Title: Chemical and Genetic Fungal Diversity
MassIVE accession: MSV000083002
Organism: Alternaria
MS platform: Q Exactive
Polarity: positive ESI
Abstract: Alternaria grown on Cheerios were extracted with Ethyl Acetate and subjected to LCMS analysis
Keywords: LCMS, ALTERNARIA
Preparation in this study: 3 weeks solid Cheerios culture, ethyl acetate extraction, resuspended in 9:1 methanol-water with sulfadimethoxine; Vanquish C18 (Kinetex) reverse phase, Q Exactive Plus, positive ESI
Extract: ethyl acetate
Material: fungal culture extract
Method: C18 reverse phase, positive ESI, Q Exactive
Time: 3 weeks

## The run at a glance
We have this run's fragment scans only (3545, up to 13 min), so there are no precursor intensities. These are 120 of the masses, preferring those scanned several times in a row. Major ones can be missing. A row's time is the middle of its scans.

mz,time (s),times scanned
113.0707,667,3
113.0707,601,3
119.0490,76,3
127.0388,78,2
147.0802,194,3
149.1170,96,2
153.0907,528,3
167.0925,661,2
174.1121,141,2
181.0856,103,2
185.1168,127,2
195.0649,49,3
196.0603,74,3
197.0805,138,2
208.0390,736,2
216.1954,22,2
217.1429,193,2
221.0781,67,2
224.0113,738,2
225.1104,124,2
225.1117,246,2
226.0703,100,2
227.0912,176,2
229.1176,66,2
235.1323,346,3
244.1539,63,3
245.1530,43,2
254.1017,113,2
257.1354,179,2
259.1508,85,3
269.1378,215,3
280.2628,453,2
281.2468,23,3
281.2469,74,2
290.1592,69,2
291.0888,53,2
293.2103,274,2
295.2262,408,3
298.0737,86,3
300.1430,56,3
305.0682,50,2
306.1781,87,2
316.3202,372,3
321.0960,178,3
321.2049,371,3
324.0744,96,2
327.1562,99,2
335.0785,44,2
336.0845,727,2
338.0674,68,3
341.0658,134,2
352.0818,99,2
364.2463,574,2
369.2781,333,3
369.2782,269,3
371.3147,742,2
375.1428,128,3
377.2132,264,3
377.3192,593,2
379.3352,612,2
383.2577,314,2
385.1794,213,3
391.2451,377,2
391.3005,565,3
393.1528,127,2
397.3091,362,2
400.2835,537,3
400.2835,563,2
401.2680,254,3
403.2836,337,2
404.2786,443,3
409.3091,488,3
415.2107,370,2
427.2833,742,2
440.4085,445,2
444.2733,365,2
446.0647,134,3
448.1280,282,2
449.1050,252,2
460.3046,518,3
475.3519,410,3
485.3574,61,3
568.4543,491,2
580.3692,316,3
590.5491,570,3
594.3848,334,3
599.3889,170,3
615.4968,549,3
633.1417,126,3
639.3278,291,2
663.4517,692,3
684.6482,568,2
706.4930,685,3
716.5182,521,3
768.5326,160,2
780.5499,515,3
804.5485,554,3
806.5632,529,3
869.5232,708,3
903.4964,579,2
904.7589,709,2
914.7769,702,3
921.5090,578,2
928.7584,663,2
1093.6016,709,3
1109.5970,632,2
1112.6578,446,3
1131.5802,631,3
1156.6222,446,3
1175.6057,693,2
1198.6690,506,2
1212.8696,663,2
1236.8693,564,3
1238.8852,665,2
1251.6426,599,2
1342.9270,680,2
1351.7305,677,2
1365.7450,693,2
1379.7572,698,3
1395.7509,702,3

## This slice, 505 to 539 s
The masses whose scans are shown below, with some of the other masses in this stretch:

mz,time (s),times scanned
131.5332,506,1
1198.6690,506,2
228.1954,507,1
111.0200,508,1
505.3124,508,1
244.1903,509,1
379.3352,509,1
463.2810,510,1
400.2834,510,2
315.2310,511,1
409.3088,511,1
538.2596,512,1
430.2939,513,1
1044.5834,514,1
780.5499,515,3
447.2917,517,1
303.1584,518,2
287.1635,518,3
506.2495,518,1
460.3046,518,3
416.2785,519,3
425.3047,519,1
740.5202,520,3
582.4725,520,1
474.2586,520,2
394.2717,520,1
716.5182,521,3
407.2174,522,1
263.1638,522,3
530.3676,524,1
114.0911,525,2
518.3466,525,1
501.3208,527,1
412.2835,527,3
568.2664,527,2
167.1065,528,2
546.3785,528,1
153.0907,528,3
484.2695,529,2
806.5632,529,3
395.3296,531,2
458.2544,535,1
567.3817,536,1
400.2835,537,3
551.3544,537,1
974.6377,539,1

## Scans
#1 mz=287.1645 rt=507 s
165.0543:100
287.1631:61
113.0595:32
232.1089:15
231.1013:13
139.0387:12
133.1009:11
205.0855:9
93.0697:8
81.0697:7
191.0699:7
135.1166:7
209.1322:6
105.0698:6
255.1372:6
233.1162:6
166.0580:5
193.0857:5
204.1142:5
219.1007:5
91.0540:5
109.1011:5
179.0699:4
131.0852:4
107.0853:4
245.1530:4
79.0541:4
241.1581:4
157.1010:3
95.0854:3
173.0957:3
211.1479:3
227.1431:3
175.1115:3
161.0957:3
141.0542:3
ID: Ion formula C18H23O3+; adduct and structure open. Confidence 0.99.
Peaks:
  m/z 81.0697 C6H9+
  m/z 91.0540 C7H7+ loss of C11H16O3
  m/z 93.0697 C7H9+ loss of C11H14O3
  m/z 105.0698 C8H9+ loss of C10H14O3
  m/z 109.1011 C8H13+ loss of C10H10O3
  m/z 113.0595 C6H9O2+ loss of C12H14O
  m/z 131.0852 C10H11+ loss of C8H12O3
  m/z 133.1009 C10H13+ loss of C8H10O3
  m/z 135.1166 C10H15+ loss of C8H8O3
  m/z 139.0387 C7H7O3+ loss of C11H16
  m/z 165.0543 C9H9O3+ loss of C9H14
  m/z 179.0699 C10H11O3+ loss of C8H12
  m/z 191.0699 C11H11O3+ loss of C7H12
  m/z 193.0857 C11H13O3+ loss of C7H10
  m/z 205.0855 C12H13O3+ loss of C6H10
  m/z 209.1322 C16H17+ loss of C2H6O3
  m/z 219.1007 C13H15O3+ loss of C5H8
  m/z 231.1013 C14H15O3+ loss of C4H8
  m/z 232.1089 C14H16O3+•
  m/z 233.1162 C14H17O3+ loss of C4H6
  m/z 255.1372 C17H19O2+ loss of CH4O
  m/z 287.1631 precursor
Ranked candidates:
  COc1cc(C2C(C)C=CC3CC=CCC32)oc(=O)c1C as [M+H]+ (in silico) 0.07
  prosolanapyrone II, CC=CC=CCCCCC=Cc1cc(OC)c(CO)c(=O)o1 as [M+H-H2O]+ 0.05
  other 0.88

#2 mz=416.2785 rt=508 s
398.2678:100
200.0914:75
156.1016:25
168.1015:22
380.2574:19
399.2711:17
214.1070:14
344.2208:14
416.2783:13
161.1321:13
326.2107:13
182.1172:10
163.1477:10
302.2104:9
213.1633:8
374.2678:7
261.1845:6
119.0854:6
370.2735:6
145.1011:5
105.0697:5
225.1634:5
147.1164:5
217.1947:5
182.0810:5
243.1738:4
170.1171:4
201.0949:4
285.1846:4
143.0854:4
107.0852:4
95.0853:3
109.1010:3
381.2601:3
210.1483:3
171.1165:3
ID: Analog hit: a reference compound | CCC(C)c1c(O)c(C(=O)C2C3C(C)CC(C)CC3C=CC2C2(C)OC2C)c(O)n1C | [M+H]+ | delta -14.0157 | -CH2. Formula C25H37NO4, [M+H]+. Reads as one CH2 fewer (demethylated form or lower homolog). The scaffold is a hypothesis.
Peaks:
  m/z 95.0853 C7H11+
  m/z 105.0697 C8H9+
  m/z 107.0852 C8H11+
  m/z 109.1010 C8H13+
  m/z 119.0854 C9H11+
  m/z 143.0854 C11H11+
  m/z 145.1011 C11H13+
  m/z 147.1164 C11H15+
  m/z 156.1016 C8H14NO2+
  m/z 161.1321 C12H17+
  m/z 163.1477 C12H19+
  m/z 168.1015 C9H14NO2+
  m/z 170.1171 C9H16NO2+
  m/z 171.1165 C13H15+
  m/z 182.0810 C9H12NO3+
  m/z 182.1172 C10H16NO2+
  m/z 200.0914 C9H14NO4+
  m/z 210.1483 C12H20NO2+
  m/z 213.1633 C16H21+
  m/z 214.1070 C10H16NO4+
  m/z 217.1947 C16H25+ loss of C9H13NO4
  m/z 225.1634 C17H21+ loss of C8H17NO4
  m/z 243.1738 C17H23O+ loss of C8H15NO3
  m/z 261.1845 C17H25O2+ loss of C8H13NO2
  m/z 285.1846 C19H25O2+ loss of C6H13NO2
  m/z 302.2104 C19H28NO2+ loss of C6H10O2
  m/z 326.2107 C21H28NO2+ loss of C4H10O2
  m/z 344.2208 C21H30NO3+ loss of C4H8O
  m/z 370.2735 C24H36NO2+ loss of CH2O2
  m/z 374.2678 C23H36NO3+ loss of C2H2O
  m/z 380.2574 C25H34NO2+ loss of 2 H2O
  m/z 398.2678 C25H36NO3+ loss of H2O
  m/z 416.2783 precursor

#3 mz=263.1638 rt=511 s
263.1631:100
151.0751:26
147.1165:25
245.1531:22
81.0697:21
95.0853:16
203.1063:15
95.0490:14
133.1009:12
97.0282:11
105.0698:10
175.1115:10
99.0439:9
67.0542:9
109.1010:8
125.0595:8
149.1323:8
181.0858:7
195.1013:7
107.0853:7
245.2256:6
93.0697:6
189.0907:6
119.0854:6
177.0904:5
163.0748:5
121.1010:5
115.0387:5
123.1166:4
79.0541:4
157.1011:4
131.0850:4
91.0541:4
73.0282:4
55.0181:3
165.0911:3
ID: Ion formula C16H23O3+; adduct and structure open. Confidence 1.00.
Peaks:
  m/z 55.0181 C3H3O+
  m/z 67.0542 C5H7+ loss of C11H16O3
  m/z 73.0282 C3H5O2+ loss of C13H18O
  m/z 79.0541 C6H7+ loss of C10H16O3
  m/z 81.0697 C6H9+ loss of C10H14O3
  m/z 91.0541 C7H7+ loss of C9H16O3
  m/z 93.0697 C7H9+ loss of C9H14O3
  m/z 95.0490 C6H7O+ loss of C10H16O2
  m/z 95.0853 C7H11+ loss of C9H12O3
  m/z 97.0282 C5H5O2+ loss of C11H18O
  m/z 99.0439 C5H7O2+ loss of C11H16O
  m/z 105.0698 C8H9+ loss of C8H14O3
  m/z 107.0853 C8H11+ loss of C8H12O3
  m/z 109.1010 C8H13+ loss of C8H10O3
  m/z 115.0387 C5H7O3+ loss of C11H16
  m/z 119.0854 C9H11+ loss of C7H12O3
  m/z 121.1010 C9H13+ loss of C7H10O3
  m/z 123.1166 C9H15+ loss of C7H8O3
  m/z 125.0595 C7H9O2+ loss of C9H14O
  m/z 131.0850 C10H11+ loss of C6H12O3
  m/z 133.1009 C10H13+ loss of C6H10O3
  m/z 147.1165 C11H15+ loss of C5H8O3
  m/z 149.1323 C11H17+ loss of C5H6O3
  m/z 151.0751 C9H11O2+ loss of C7H12O
  m/z 157.1011 C12H13+ loss of C4H10O3
  m/z 163.0748 C10H11O2+ loss of C6H12O
  m/z 165.0911 C10H13O2+ loss of C6H10O
  m/z 175.1115 C12H15O+ loss of C4H8O2
  m/z 177.0904 C11H13O2+ loss of C5H10O
  m/z 181.0858 C10H13O3+ loss of C6H10
  m/z 189.0907 C12H13O2+ loss of C4H10O
  m/z 195.1013 C11H15O3+ loss of C5H8
  m/z 203.1063 C13H15O2+ loss of C3H8O
  m/z 245.1531 C16H21O2+ loss of H2O
  m/z 263.1631 precursor
Ranked candidates for C16H24O4 [M+H-H2O]+:
  CC1CCCC=CC2CC(O)CC2C(O)C=CC(=O)O1 0.28
  other 0.72

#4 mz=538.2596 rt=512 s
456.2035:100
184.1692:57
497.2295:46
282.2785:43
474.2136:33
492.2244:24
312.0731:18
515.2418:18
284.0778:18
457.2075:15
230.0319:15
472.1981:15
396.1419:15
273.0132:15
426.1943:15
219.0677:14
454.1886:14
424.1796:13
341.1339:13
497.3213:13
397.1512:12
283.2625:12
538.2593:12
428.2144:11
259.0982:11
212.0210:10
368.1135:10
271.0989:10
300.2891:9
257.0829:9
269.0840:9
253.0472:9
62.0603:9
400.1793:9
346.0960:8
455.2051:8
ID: Low-mass fragments fit 62.0603 C2H8NO+.

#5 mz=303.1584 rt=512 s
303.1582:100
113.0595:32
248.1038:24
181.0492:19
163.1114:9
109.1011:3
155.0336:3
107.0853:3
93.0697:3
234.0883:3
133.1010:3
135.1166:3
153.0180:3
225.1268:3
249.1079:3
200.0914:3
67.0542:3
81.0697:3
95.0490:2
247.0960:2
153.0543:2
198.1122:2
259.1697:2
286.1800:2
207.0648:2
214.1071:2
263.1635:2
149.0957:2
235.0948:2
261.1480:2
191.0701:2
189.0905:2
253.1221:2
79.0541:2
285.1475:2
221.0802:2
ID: Ion formula C18H23O4+; adduct and structure open. Confidence 0.98.
Peaks:
  m/z 67.0542 C5H7+
  m/z 79.0541 C6H7+
  m/z 81.0697 C6H9+
  m/z 93.0697 C7H9+
  m/z 95.0490 C6H7O+
  m/z 107.0853 C8H11+ loss of C10H12O4
  m/z 109.1011 C8H13+ loss of C10H10O4
  m/z 113.0595 C6H9O2+ loss of C12H14O2
  m/z 133.1010 C10H13+ loss of C8H10O4
  m/z 135.1166 C10H15+ loss of C8H8O4
  m/z 149.0957 C10H13O+ loss of C8H10O3
  m/z 153.0180 C7H5O4+ loss of C11H18
  m/z 153.0543 C8H9O3+ loss of C10H14O
  m/z 155.0336 C7H7O4+ loss of C11H16
  m/z 163.1114 C11H15O+ loss of C7H8O3
  m/z 181.0492 C9H9O4+ loss of C9H14
  m/z 189.0905 C12H13O2+ loss of C6H10O2
  m/z 191.0701 C11H11O3+ loss of C7H12O
  m/z 207.0648 C11H11O4+ loss of C7H12
  m/z 221.0802 C12H13O4+ loss of C6H10
  m/z 225.1268 C16H17O+ loss of C2H6O3
  m/z 247.0960 C14H15O4+ loss of C4H8
  m/z 248.1038 C14H16O4+•
  m/z 253.1221 C17H17O2+
  m/z 259.1697 C17H23O2+ loss of CO2
  m/z 261.1480 C16H21O3+ loss of C2H2O
  m/z 285.1475 C18H21O3+ loss of H2O
  m/z 303.1582 precursor

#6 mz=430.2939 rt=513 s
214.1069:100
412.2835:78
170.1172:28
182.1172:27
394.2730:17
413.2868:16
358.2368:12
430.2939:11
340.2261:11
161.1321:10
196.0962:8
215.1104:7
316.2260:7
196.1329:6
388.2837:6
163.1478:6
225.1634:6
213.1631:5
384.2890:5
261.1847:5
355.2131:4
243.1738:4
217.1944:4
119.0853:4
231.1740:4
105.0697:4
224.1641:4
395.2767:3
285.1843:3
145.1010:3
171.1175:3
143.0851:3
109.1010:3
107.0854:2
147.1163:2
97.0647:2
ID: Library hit: C1(C)CC(C)C2C(C=CC(C3(C)OC3C)C2C(=O)c2c(O)c(C(C)CC)n(C)c2O)C1; C26H39NO4; [M+H]+. Isomers are not excluded.
Peaks:
  m/z 97.0647 C6H9O+
  m/z 105.0697 C8H9+
  m/z 107.0854 C8H11+
  m/z 109.1010 C8H13+
  m/z 119.0853 C9H11+
  m/z 143.0851 C11H11+
  m/z 145.1010 C11H13+
  m/z 147.1163 C11H15+
  m/z 161.1321 C12H17+
  m/z 163.1478 C12H19+
  m/z 170.1172 C9H16NO2+ from *c1c(O)c(C(C)CC)n(C)c1O
  m/z 182.1172 C10H16NO2+
  m/z 196.0962 C10H14NO3+ from *C(=O)c1c(O)c(C(C)CC)n(C)c1O
  m/z 196.1329 C11H18NO2+
  m/z 213.1631 C16H21+
  m/z 214.1069 C10H16NO4+
  m/z 217.1944 C16H25+
  m/z 224.1641 C13H22NO2+
  m/z 225.1634 C17H21+
  m/z 231.1740 C16H23O+ loss of C10H17NO3
  m/z 243.1738 C17H23O+ loss of C9H17NO3
  m/z 261.1847 C17H25O2+ from *C(=O)C1C2C(C)CC(C)CC2C=CC1C1(C)OC1C
  m/z 285.1843 C19H25O2+ loss of C7H15NO2
  m/z 316.2260 C20H30NO2+ loss of C6H10O2
  m/z 340.2261 C22H30NO2+ loss of C4H10O2
  m/z 358.2368 C22H32NO3+ from *C1C=CC2CC(C)CC(C)C2C1C(=O)c1c(O)c(C(C)CC)n(C)c1O
  m/z 384.2890 C25H38NO2+ loss of CH2O2
  m/z 388.2837 C24H38NO3+ loss of C2H2O
  m/z 394.2730 C26H36NO2+ loss of 2 H2O
  m/z 412.2835 C26H38NO3+ loss of H2O
  m/z 430.2939 precursor

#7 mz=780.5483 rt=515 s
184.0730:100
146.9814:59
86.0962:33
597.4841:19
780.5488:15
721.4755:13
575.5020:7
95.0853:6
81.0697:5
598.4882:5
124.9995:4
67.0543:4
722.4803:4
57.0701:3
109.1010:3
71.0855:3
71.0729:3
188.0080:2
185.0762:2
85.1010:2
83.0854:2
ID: Ion formula C42H80NNaO8P+; adduct and structure open. Confidence 0.99. Class: Glycerophospholipids.
Peaks:
  m/z 81.0697 C6H9+
  m/z 86.0962 C5H12N+
  m/z 95.0853 C7H11+
  m/z 146.9814 C2H5NaO4P+
  m/z 721.4755 C39H71NaO8P+ loss of C3H9N
  m/z 780.5488 precursor

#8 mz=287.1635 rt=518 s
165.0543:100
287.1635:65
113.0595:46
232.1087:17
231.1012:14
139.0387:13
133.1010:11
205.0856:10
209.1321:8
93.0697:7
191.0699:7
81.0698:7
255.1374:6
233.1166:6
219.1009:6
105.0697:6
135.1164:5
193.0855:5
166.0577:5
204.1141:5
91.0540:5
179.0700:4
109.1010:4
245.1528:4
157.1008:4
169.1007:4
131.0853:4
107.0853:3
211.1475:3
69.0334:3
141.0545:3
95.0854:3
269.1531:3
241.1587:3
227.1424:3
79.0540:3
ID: Ion formula C18H23O3+; adduct and structure open. Confidence 0.99.
Peaks:
  m/z 81.0698 C6H9+
  m/z 91.0540 C7H7+ loss of C11H16O3
  m/z 93.0697 C7H9+ loss of C11H14O3
  m/z 105.0697 C8H9+ loss of C10H14O3
  m/z 109.1010 C8H13+ loss of C10H10O3
  m/z 113.0595 C6H9O2+ loss of C12H14O
  m/z 133.1010 C10H13+ loss of C8H10O3
  m/z 135.1164 C10H15+ loss of C8H8O3
  m/z 139.0387 C7H7O3+ loss of C11H16
  m/z 165.0543 C9H9O3+ loss of C9H14
  m/z 179.0700 C10H11O3+ loss of C8H12
  m/z 191.0699 C11H11O3+ loss of C7H12
  m/z 193.0855 C11H13O3+ loss of C7H10
  m/z 205.0856 C12H13O3+ loss of C6H10
  m/z 209.1321 C16H17+ loss of C2H6O3
  m/z 219.1009 C13H15O3+ loss of C5H8
  m/z 231.1012 C14H15O3+ loss of C4H8
  m/z 232.1087 C14H16O3+•
  m/z 233.1166 C14H17O3+ loss of C4H6
  m/z 245.1528 C16H21O2+ loss of C2H2O
  m/z 255.1374 C17H19O2+ loss of CH4O
  m/z 287.1635 precursor

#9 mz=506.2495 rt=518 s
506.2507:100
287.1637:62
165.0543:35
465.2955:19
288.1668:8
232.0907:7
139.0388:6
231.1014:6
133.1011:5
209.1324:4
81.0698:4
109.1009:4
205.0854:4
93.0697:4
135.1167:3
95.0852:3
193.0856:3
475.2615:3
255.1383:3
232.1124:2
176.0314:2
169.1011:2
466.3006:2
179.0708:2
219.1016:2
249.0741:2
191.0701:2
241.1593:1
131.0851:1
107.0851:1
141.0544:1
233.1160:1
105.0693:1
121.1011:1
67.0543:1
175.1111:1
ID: Low-mass fragments fit 139.0388 C7H7O3+, 135.1167 C10H15+, 133.1011 C10H13+, 109.1009 C8H13+, 95.0852 C7H11+, 93.0697 C7H9+, 81.0698 C6H9+.

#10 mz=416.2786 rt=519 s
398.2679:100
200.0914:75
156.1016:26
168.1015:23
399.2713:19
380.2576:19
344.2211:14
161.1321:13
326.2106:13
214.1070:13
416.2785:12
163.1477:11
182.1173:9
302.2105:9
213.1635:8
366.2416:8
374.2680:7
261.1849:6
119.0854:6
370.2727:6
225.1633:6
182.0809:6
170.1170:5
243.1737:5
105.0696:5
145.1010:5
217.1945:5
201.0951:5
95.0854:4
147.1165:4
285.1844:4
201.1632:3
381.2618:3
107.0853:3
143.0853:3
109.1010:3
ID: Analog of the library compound (CCC(C)c1c(O)c(C(=O)C2C3C(C)CC(C)CC3C=CC2C2(C)OC2C)c(O)n1C); mass difference -14.0157, -CH2. Formula C25H37NO4, [M+H]+. Reads as one CH2 fewer (demethylated form or lower homolog). The formula is firmer than the structure.
Peaks:
  m/z 95.0854 C7H11+
  m/z 105.0696 C8H9+
  m/z 107.0853 C8H11+
  m/z 109.1010 C8H13+
  m/z 119.0854 C9H11+
  m/z 143.0853 C11H11+
  m/z 145.1010 C11H13+
  m/z 147.1165 C11H15+
  m/z 156.1016 C8H14NO2+
  m/z 161.1321 C12H17+
  m/z 163.1477 C12H19+
  m/z 168.1015 C9H14NO2+
  m/z 170.1170 C9H16NO2+
  m/z 182.0809 C9H12NO3+
  m/z 182.1173 C10H16NO2+
  m/z 200.0914 C9H14NO4+
  m/z 201.1632 C15H21+
  m/z 213.1635 C16H21+
  m/z 214.1070 C10H16NO4+
  m/z 217.1945 C16H25+ loss of C9H13NO4
  m/z 225.1633 C17H21+ loss of C8H17NO4
  m/z 243.1737 C17H23O+ loss of C8H15NO3
  m/z 261.1849 C17H25O2+ loss of C8H13NO2
  m/z 285.1844 C19H25O2+ loss of C6H13NO2
  m/z 302.2105 C19H28NO2+ loss of C6H10O2
  m/z 326.2106 C21H28NO2+ loss of C4H10O2
  m/z 344.2211 C21H30NO3+ loss of C4H8O
  m/z 370.2727 C24H36NO2+ loss of CH2O2
  m/z 374.2680 C23H36NO3+ loss of C2H2O
  m/z 380.2576 C25H34NO2+ loss of 2 H2O
  m/z 398.2679 C25H36NO3+ loss of H2O
  m/z 416.2785 precursor

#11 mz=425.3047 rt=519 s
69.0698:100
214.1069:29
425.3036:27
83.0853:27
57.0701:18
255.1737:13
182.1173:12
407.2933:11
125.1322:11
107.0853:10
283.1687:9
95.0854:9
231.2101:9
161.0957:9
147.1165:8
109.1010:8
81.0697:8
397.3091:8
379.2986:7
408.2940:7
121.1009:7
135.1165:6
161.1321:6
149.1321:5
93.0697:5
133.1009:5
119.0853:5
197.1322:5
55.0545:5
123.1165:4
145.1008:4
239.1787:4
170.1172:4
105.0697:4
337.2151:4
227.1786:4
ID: Best ion formula, uncertain: C28H41O3+. Confidence 0.86.
Peaks:
  m/z 55.0545 C4H7+
  m/z 57.0701 C4H9+
  m/z 69.0698 C5H9+
  m/z 81.0697 C6H9+
  m/z 83.0853 C6H11+
  m/z 93.0697 C7H9+
  m/z 95.0854 C7H11+
  m/z 107.0853 C8H11+
  m/z 109.1010 C8H13+
  m/z 119.0853 C9H11+
  m/z 121.1009 C9H13+
  m/z 123.1165 C9H15+
  m/z 125.1322 C9H17+
  m/z 133.1009 C10H13+
  m/z 135.1165 C10H15+
  m/z 145.1008 C11H13+
  m/z 147.1165 C11H15+
  m/z 149.1321 C11H17+
  m/z 161.0957 C11H13O+
  m/z 161.1321 C12H17+
  m/z 197.1322 C15H17+
  m/z 231.2101 C17H27+ loss of C11H14O3
  m/z 239.1787 C18H23+ loss of C10H18O3
  m/z 255.1737 C18H23O+ loss of C10H18O2
  m/z 283.1687 C19H23O2+ loss of C9H18O
  m/z 379.2986 C27H39O+ loss of CH2O2
  m/z 397.3091 C27H41O2+ loss of CO
  m/z 407.2933 C28H39O2+ loss of H2O
  m/z 425.3036 precursor

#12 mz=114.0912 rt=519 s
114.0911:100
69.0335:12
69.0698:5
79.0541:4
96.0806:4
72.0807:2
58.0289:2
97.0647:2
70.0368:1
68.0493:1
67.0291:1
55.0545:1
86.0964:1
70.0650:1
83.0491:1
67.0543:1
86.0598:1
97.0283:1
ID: Ion formula C6H12NO+; adduct and structure open. Confidence 1.00.
Peaks:
  m/z 55.0545 C4H7+ loss of C2H5NO
  m/z 58.0289 C2H4NO+ loss of C4H8
  m/z 67.0543 C5H7+ loss of CH5NO
  m/z 68.0493 C4H6N+ loss of C2H6O
  m/z 69.0335 C4H5O+ loss of C2H7N
  m/z 69.0698 C5H9+ loss of CH3NO
  m/z 70.0650 C4H8N+ loss of C2H4O
  m/z 72.0807 C4H10N+ loss of C2H2O
  m/z 79.0541 C6H7+ loss of H2O + NH3
  m/z 83.0491 C5H7O+ loss of CH5N
  m/z 86.0598 C4H8NO+ loss of C2H4
  m/z 86.0964 C5H12N+ loss of CO
  m/z 96.0806 C6H10N+ loss of H2O
  m/z 97.0647 C6H9O+ loss of NH3
  m/z 114.0911 precursor

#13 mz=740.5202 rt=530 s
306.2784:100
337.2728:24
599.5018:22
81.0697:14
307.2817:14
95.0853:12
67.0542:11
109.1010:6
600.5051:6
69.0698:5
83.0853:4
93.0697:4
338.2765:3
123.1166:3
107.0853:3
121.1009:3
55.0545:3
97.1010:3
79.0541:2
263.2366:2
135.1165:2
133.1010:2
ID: C41H75NO8P+; most likely C41H74NO8P as [M+H]+. No structure assigned. Confidence 0.99.
Peaks:
  m/z 67.0542 C5H7+
  m/z 69.0698 C5H9+
  m/z 81.0697 C6H9+
  m/z 83.0853 C6H11+
  m/z 93.0697 C7H9+
  m/z 95.0853 C7H11+
  m/z 109.1010 C8H13+
  m/z 306.2784 C20H36NO+
  m/z 337.2728 C21H37O3+
  m/z 599.5018 C39H67O4+ loss of C2H8NO4P

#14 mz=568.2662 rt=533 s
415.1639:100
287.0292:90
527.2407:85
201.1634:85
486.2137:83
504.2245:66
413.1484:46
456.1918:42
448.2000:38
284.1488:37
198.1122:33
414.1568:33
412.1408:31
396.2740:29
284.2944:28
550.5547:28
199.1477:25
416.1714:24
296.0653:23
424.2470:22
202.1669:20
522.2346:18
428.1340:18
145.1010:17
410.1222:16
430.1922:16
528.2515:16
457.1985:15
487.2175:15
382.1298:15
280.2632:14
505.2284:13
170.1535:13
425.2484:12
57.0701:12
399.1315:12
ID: Low-mass fragments fit 170.1535 C10H20NO+, 145.1010 C11H13+, 57.0701 C4H9+.

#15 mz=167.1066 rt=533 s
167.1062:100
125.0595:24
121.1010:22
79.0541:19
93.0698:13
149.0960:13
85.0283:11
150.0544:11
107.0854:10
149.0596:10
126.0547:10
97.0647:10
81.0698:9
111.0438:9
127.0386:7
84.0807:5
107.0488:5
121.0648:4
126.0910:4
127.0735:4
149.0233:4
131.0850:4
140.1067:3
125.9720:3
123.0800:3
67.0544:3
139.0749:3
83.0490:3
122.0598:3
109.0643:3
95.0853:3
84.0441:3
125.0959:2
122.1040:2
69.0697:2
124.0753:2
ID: Losses from the precursor: H2O to 149.0960, C3H6 to 125.0595, CH2O2 to 121.1010, C2H4O2 to 107.0854. Low-mass fragments fit 149.0960 C10H13O+, 126.0910 C7H12NO+, 125.0959 C8H13O+, 125.0595 C7H9O2+, 124.0753 C7H10NO+, 123.0800 C8H11O+, 122.0598 C7H8NO+, 121.1010 C9H13+, 121.0648 C8H9O+, 111.0438 C6H7O2+, 109.0643 C7H9O+, 107.0854 C8H11+, 107.0488 C7H7O+, 97.0647 C6H9O+, 95.0853 C7H11+, 93.0698 C7H9+, 85.0283 C4H5O2+, 83.0490 C5H7O+, 81.0698 C6H9+, 79.0541 C6H7+, 69.0697 C5H9+, 67.0544 C5H7+.

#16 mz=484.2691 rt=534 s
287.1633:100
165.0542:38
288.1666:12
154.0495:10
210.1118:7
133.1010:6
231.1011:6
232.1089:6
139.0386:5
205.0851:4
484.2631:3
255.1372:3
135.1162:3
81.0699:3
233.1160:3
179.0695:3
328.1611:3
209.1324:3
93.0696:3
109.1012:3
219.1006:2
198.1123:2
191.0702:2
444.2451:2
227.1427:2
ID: Candidate ion formulas, none certain: C28H38NO6+, score 0.63. Assuming C28H38NO6+: assigned ions: 287.1633 C18H23O3+, 231.1011 C14H15O3+, 210.1118 C11H16NO3+, 205.0851 C12H13O3+, 165.0542 C9H9O3+, 154.0495 C7H8NO3+, 139.0386 C7H7O3+, 133.1010 C10H13+.

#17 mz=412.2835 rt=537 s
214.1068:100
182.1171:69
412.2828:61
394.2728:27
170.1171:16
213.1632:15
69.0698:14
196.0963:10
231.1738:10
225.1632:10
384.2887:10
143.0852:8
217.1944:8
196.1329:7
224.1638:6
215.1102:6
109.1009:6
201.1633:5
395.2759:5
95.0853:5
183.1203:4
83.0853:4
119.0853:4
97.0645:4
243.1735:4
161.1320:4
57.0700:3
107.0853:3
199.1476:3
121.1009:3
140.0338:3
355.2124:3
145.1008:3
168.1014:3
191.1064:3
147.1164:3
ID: Ion formula C26H38NO3+; adduct and structure open. Confidence 0.99.
Peaks:
  m/z 69.0698 C5H9+
  m/z 83.0853 C6H11+
  m/z 95.0853 C7H11+
  m/z 109.1009 C8H13+
  m/z 119.0853 C9H11+
  m/z 143.0852 C11H11+
  m/z 170.1171 C9H16NO2+
  m/z 182.1171 C10H16NO2+
  m/z 196.0963 C10H14NO3+
  m/z 196.1329 C11H18NO2+
  m/z 201.1633 C15H21+
  m/z 213.1632 C16H21+ loss of C10H17NO3
  m/z 217.1944 C16H25+ loss of C10H13NO3
  m/z 224.1638 C13H22NO2+ loss of C13H16O
  m/z 225.1632 C17H21+ loss of C9H17NO3
  m/z 231.1738 C16H23O+ loss of C10H15NO2
  m/z 384.2887 C25H38NO2+ loss of CO
  m/z 394.2728 C26H36NO2+ loss of H2O
  m/z 412.2828 precursor

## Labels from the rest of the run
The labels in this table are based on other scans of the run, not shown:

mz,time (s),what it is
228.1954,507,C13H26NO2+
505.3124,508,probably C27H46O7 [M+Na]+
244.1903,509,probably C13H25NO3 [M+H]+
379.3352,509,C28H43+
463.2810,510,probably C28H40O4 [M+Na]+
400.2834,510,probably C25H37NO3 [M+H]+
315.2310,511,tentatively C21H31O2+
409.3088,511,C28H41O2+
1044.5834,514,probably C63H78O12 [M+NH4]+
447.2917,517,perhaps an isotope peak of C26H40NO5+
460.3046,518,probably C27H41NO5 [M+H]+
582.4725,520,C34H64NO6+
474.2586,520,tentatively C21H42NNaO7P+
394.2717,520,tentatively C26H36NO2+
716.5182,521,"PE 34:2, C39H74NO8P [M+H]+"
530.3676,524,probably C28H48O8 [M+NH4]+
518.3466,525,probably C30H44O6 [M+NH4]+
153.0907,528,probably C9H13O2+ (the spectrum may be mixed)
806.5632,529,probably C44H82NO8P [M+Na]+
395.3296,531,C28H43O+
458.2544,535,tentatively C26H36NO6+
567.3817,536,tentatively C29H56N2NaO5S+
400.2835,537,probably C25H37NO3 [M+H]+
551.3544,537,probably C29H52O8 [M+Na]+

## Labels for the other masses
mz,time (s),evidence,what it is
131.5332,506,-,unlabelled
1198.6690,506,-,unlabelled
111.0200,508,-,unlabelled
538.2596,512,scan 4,unlabelled
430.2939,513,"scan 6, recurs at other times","putatively CCC(C)c1c(O)c(C(=O)C2C3C(C)CC(C)CC3C=CC2C2(C)OC2C)c(O)n1C, C26H39NO4 [M+H]+ (perhaps background, or a peak's tail)"
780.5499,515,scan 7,C42H80NNaO8P+
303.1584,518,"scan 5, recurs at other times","C18H23O4+ (perhaps background, or a peak's tail)"
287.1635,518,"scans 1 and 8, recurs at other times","C18H23O3+ (perhaps background, or a peak's tail)"
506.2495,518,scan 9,unlabelled
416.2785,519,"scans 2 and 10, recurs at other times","probably C25H37NO4 [M+H]+ (perhaps background, or a peak's tail)"
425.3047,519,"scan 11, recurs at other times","tentatively C28H41O3+ (perhaps background, or a peak's tail)"
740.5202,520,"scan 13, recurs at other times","probably C41H74NO8P [M+H]+ (perhaps background, or a peak's tail)"
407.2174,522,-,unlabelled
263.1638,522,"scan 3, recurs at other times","C16H23O3+ (perhaps background, or a peak's tail)"
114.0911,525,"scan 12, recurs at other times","C6H12NO+ (perhaps background, or a peak's tail)"
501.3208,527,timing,probably [M+H]+ of the molecule that gives 518.3466 (C30H44O6)
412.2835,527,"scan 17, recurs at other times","C26H38NO3+ (perhaps background, or a peak's tail)"
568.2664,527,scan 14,unlabelled
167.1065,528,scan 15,unlabelled
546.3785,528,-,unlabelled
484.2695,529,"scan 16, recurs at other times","unlabelled (perhaps background, or a peak's tail)"
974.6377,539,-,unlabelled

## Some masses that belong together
- At 525 s, 2 masses probably come from one molecule, C30H44O6: 518.3466 [M+NH4]+ and 501.3208 [M+H]+.